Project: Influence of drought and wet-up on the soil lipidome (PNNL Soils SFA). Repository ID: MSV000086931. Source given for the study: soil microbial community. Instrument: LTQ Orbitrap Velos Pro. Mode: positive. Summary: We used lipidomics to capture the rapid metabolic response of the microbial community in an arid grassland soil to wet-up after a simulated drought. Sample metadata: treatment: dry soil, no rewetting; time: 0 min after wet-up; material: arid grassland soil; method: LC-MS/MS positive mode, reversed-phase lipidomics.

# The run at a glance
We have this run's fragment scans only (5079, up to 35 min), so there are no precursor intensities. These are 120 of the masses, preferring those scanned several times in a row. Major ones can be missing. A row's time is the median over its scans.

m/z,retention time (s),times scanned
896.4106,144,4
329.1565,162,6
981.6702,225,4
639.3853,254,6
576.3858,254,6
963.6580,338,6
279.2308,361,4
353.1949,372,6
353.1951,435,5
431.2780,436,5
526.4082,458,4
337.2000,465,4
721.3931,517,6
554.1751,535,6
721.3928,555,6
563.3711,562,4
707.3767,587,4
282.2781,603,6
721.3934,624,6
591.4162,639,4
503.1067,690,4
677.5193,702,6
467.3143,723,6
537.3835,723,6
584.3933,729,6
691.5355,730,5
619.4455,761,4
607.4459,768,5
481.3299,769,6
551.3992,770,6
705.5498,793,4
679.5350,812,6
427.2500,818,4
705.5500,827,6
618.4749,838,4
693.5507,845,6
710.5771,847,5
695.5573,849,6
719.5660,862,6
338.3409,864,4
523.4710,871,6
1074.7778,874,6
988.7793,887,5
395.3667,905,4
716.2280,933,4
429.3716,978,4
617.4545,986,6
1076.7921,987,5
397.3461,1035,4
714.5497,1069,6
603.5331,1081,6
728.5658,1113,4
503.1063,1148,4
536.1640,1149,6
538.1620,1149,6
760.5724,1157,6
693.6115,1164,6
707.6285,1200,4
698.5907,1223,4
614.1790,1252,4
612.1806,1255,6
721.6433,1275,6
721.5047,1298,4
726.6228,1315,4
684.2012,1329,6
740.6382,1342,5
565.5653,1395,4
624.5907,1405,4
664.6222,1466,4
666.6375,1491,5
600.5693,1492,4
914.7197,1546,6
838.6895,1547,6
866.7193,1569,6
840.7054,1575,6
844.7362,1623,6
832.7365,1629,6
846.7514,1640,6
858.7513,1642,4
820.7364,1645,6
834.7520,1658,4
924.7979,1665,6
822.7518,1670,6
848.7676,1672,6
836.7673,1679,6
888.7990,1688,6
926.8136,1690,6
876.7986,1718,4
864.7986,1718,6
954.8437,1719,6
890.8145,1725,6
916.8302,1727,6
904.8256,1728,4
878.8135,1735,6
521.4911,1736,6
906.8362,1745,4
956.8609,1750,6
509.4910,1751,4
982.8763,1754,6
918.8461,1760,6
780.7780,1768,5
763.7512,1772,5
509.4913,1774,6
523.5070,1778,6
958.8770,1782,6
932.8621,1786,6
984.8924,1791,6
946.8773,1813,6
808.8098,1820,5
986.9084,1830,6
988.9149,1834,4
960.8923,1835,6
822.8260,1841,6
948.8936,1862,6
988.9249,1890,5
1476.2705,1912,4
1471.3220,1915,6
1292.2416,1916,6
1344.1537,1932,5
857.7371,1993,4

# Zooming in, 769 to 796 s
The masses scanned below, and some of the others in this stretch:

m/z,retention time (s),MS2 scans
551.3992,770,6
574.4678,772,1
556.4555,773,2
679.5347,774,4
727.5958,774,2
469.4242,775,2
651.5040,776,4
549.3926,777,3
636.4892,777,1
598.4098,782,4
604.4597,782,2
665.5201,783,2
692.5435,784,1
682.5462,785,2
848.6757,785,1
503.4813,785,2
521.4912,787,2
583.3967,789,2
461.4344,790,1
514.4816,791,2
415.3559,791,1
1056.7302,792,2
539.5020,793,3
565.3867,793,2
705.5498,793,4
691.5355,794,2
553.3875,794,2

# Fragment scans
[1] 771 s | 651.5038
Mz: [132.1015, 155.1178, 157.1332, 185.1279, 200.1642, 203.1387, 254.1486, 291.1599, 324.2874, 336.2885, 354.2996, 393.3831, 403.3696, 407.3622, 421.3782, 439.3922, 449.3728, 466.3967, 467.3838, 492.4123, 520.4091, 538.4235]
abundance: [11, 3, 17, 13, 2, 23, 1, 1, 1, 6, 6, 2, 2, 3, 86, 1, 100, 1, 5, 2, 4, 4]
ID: By mass alone: 157.1332 C8H17N2O+, 132.1015 C6H14NO2+. Tentative formulas, best first: C36H67N4O6+ 0.15.

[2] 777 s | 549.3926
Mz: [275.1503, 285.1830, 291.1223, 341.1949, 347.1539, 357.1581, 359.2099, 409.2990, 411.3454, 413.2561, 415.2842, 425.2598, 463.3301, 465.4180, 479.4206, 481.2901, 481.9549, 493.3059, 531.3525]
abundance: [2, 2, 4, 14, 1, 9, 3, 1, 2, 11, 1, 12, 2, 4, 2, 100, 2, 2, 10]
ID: Ion formula probably C36H53O4+. This scan alone may not settle the call. Much of the strong signal is not assigned to this ion.

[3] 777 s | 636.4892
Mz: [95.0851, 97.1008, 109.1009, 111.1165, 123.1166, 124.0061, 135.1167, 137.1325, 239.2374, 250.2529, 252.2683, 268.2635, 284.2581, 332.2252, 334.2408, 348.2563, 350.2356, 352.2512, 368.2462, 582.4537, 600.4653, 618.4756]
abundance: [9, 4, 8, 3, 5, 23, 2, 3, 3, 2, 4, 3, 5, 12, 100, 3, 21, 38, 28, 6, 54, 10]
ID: By mass alone: 123.1166 C9H15+, 109.1009 C8H13+, 95.0851 C7H11+.

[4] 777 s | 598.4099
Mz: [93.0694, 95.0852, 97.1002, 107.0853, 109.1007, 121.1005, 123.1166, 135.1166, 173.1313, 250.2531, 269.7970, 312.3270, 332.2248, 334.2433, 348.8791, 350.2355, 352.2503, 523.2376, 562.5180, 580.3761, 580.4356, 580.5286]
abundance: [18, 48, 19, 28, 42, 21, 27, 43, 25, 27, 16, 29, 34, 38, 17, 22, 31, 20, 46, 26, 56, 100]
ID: By mass alone: 135.1166 C10H15+, 123.1166 C9H15+, 121.1005 C9H13+, 109.1007 C8H13+, 107.0853 C8H11+, 95.0852 C7H11+, 93.0694 C7H9+.

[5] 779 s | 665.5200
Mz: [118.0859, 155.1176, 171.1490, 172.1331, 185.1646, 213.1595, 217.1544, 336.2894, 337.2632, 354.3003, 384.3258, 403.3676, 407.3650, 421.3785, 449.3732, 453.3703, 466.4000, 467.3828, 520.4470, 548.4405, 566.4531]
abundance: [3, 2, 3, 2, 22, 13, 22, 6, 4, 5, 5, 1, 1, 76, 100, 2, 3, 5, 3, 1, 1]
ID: Ion formula probably C37H69N4O6+.
Fragment ions: 185.1646 C10H21N2O+ | 213.1595 C11H21N2O2+ | 217.1544 C10H21N2O3+ | 336.2894 C21H38NO2+ | 337.2632 C23H33N2+ | 354.3003 C21H40NO3+ | 384.3258 C26H42NO+ | 421.3785 C26H49N2O2+ | 449.3732 C27H49N2O3+ | 467.3828 C27H51N2O4+

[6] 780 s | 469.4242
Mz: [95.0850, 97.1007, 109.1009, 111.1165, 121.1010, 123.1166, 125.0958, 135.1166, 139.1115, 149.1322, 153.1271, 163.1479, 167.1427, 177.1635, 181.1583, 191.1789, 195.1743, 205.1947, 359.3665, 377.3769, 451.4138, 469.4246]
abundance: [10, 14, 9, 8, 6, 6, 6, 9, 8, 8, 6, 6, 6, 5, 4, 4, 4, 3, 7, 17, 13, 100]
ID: A weak lead: MG 26:1, C29H56O4, [M+H]+.
Fragment ions: 95.0850 C7H11+ | 97.1007 C7H13+ | 109.1009 C8H13+ | 111.1165 C8H15+ | 121.1010 C9H13+ | 123.1166 C9H15+ | 125.0958 C8H13O+ | 135.1166 C10H15+ | 139.1115 C9H15O+ | 149.1322 C11H17+ | 153.1271 C10H17O+ | 163.1479 C12H19+ | 167.1427 C11H19O+ | 177.1635 C13H21+ | 181.1583 C12H21O+ | 191.1789 C14H23+ | 195.1743 C13H23O+ | 205.1947 C15H25+ | 359.3665 C26H47+ | 377.3769 C26H49O+ loss of C3H8O3 | 451.4138 C29H55O3+ loss of H2O | 469.4246 precursor

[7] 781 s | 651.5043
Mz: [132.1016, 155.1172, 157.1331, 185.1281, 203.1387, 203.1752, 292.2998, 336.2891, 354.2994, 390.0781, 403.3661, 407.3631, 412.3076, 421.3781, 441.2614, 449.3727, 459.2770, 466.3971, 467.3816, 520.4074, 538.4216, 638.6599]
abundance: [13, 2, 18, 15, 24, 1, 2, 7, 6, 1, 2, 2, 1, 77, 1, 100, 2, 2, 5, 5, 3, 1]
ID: By mass alone: 157.1331 C8H17N2O+, 132.1016 C6H14NO2+.

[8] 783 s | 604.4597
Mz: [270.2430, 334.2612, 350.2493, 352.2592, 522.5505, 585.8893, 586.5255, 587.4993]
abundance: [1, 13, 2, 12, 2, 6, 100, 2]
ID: Ion formula C33H66NO6S+; adduct and structure open. This scan alone may not settle the call. Much of the strong signal is not assigned to this ion.

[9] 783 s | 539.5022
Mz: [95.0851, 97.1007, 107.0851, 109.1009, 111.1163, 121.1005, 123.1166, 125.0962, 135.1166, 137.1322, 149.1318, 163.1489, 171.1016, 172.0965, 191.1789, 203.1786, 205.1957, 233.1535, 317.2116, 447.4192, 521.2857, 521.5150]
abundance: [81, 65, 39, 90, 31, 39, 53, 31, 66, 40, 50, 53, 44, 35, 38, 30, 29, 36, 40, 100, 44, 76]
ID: Ion formula probably C34H67O4+.
Fragment ions: 95.0851 C7H11+ | 97.1007 C7H13+ | 107.0851 C8H11+ | 109.1009 C8H13+ | 111.1163 C8H15+ | 121.1005 C9H13+ | 123.1166 C9H15+ | 125.0962 C8H13O+ | 135.1166 C10H15+ | 137.1322 C10H17+ | 149.1318 C11H17+ | 171.1016 C9H15O3+ | 191.1789 C14H23+ | 203.1786 C15H23+

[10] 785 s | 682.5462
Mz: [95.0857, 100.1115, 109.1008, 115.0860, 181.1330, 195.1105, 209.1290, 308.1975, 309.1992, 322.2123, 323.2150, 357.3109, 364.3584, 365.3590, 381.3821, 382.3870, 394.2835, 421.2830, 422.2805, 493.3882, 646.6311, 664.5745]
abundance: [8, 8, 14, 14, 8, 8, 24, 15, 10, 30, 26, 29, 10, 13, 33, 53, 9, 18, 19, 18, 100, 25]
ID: By mass alone: 115.0860 C5H11N2O+, 109.1008 C8H13+, 100.1115 C6H14N+, 95.0857 C7H11+.

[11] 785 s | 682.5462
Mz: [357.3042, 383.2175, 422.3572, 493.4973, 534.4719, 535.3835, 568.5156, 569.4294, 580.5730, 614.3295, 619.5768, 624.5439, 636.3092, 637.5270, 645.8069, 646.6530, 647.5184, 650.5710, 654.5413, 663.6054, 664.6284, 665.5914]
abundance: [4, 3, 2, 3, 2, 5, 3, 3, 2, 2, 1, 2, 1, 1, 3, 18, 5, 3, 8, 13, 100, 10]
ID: Reads as inorganic or metal-containing ion.

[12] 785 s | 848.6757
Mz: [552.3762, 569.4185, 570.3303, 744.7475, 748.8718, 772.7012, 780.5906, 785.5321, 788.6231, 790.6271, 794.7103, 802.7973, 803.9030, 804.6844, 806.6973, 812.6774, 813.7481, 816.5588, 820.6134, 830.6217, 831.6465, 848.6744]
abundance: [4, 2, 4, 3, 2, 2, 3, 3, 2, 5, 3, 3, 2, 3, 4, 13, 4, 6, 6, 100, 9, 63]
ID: Ion formula probably C54H90NO6+. This scan alone may not settle the call. Much of the strong signal is not assigned to this ion.

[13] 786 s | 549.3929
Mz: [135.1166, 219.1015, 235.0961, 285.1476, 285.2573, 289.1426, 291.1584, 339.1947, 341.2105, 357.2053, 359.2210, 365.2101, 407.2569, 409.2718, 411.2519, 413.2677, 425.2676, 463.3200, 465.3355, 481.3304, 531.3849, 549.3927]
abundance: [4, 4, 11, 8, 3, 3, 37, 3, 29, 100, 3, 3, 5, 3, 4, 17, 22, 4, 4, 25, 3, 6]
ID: Ion formula probably C36H53O4+. Class: Prenol lipids.
Fragment ions: 219.1015 C13H15O3+ | 235.0961 C13H15O4+ | 285.1476 C18H21O3+ | 291.1584 C17H23O4+ | 341.2105 C22H29O3+ | 357.2053 C22H29O4+ | 407.2569 C27H35O3+ | 413.2677 C26H37O4+ | 425.2676 C27H37O4+ | 481.3304 C31H45O4+ loss of C5H8 | 549.3927 precursor

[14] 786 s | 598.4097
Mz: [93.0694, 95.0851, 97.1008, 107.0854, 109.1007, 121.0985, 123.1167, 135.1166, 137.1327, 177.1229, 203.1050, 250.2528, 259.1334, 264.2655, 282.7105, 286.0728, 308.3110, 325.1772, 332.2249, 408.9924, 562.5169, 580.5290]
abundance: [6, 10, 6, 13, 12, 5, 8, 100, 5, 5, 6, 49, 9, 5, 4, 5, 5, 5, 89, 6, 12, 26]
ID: By mass alone: 137.1327 C10H17+, 135.1166 C10H15+, 123.1167 C9H15+, 109.1007 C8H13+, 107.0854 C8H11+, 97.1008 C7H13+, 95.0851 C7H11+, 93.0694 C7H9+.

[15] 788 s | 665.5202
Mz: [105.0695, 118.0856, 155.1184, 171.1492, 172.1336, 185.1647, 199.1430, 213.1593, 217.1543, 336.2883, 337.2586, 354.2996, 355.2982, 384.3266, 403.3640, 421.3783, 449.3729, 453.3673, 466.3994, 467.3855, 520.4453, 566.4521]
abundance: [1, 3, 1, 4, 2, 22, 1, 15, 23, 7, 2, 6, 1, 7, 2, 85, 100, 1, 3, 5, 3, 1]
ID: Ion formula probably C37H69N4O6+.
Fragment ions: 171.1492 C9H19N2O+ | 185.1647 C10H21N2O+ | 213.1593 C11H21N2O2+ | 217.1543 C10H21N2O3+ | 336.2883 C21H38NO2+ | 354.2996 C21H40NO3+ | 384.3266 C26H42NO+ | 421.3783 C26H49N2O2+ | 449.3729 C27H49N2O3+

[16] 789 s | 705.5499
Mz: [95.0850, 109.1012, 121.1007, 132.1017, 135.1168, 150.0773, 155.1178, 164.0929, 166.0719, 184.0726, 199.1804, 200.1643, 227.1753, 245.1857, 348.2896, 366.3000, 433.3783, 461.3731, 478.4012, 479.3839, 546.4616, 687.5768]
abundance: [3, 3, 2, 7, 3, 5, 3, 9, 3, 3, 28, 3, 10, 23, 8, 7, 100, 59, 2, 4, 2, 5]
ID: By mass alone: 164.0929 C7H10N5+, 150.0773 C6H8N5+, 132.1017 C6H14NO2+.

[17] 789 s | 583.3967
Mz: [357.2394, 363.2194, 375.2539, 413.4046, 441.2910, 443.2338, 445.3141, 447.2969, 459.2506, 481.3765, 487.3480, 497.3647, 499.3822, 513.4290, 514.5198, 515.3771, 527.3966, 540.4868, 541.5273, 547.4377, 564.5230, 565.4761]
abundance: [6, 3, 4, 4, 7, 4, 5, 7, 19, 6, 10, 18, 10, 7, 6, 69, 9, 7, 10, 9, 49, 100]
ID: Ion formula C36H55O6+; adduct and structure open. This scan alone may not settle the call. Much of the strong signal is not assigned to this ion.

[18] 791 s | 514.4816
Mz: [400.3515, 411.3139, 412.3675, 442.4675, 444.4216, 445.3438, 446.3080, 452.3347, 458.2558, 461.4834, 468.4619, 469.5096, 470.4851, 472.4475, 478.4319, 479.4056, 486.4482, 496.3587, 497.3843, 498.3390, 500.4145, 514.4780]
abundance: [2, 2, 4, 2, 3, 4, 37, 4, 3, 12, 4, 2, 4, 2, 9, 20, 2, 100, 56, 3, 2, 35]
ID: Ion formula probably C31H64NO4+. This scan alone may not settle the call. Much of the strong signal is not assigned to this ion.

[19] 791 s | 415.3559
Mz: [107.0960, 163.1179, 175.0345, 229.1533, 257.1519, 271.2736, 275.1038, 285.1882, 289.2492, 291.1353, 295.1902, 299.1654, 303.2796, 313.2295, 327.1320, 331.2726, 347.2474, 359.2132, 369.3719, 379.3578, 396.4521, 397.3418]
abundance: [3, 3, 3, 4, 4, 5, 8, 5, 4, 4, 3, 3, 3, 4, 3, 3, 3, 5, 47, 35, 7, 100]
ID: Ion formula probably C28H47O2+.

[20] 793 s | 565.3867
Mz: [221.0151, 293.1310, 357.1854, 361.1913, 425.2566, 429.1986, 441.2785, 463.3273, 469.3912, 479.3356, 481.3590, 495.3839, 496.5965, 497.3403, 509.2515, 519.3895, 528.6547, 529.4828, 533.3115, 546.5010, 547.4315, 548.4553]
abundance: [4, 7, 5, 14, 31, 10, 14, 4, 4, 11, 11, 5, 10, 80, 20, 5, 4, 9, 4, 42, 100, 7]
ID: Ion formula probably C36H53O5+. Much of the strong signal is not assigned to this ion.

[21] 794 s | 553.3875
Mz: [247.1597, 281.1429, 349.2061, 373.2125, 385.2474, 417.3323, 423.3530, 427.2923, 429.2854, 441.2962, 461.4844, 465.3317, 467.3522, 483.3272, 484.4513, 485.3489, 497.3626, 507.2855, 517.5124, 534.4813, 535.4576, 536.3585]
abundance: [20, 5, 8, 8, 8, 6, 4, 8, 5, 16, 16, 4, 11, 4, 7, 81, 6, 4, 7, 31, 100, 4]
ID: Ion formula C35H53O5+; adduct and structure open. This scan alone may not settle the call. Much of the strong signal is not assigned to this ion.

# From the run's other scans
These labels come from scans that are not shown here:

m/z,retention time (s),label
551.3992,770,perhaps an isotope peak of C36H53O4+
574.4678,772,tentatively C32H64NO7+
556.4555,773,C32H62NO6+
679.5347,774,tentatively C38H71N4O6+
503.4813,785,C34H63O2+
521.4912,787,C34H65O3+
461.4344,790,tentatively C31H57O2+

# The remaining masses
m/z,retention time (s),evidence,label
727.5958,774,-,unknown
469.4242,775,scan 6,"tentatively MG 26:1, C29H56O4 [M+H]+"
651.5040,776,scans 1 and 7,unknown
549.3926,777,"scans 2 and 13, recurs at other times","tentatively C36H53O4+ (the spectrum may be mixed) (perhaps background, or a peak's tail)"
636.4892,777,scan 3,unknown
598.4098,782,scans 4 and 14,unknown
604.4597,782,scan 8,probably C33H66NO6S+ (the spectrum may be mixed)
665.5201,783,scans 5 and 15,tentatively C37H69N4O6+
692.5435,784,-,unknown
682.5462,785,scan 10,unknown
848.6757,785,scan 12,tentatively C54H90NO6+ (the spectrum may be mixed)
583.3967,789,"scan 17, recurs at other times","probably C36H55O6+ (the spectrum may be mixed) (perhaps background, or a peak's tail)"
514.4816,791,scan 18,tentatively C31H64NO4+ (the spectrum may be mixed)
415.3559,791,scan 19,tentatively C28H47O2+
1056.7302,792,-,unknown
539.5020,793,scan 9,tentatively C34H67O4+
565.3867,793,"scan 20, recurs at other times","tentatively C36H53O5+ (the spectrum may be mixed) (perhaps background, or a peak's tail)"
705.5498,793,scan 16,unknown
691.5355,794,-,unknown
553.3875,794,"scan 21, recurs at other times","probably C35H53O5+ (the spectrum may be mixed) (perhaps background, or a peak's tail)"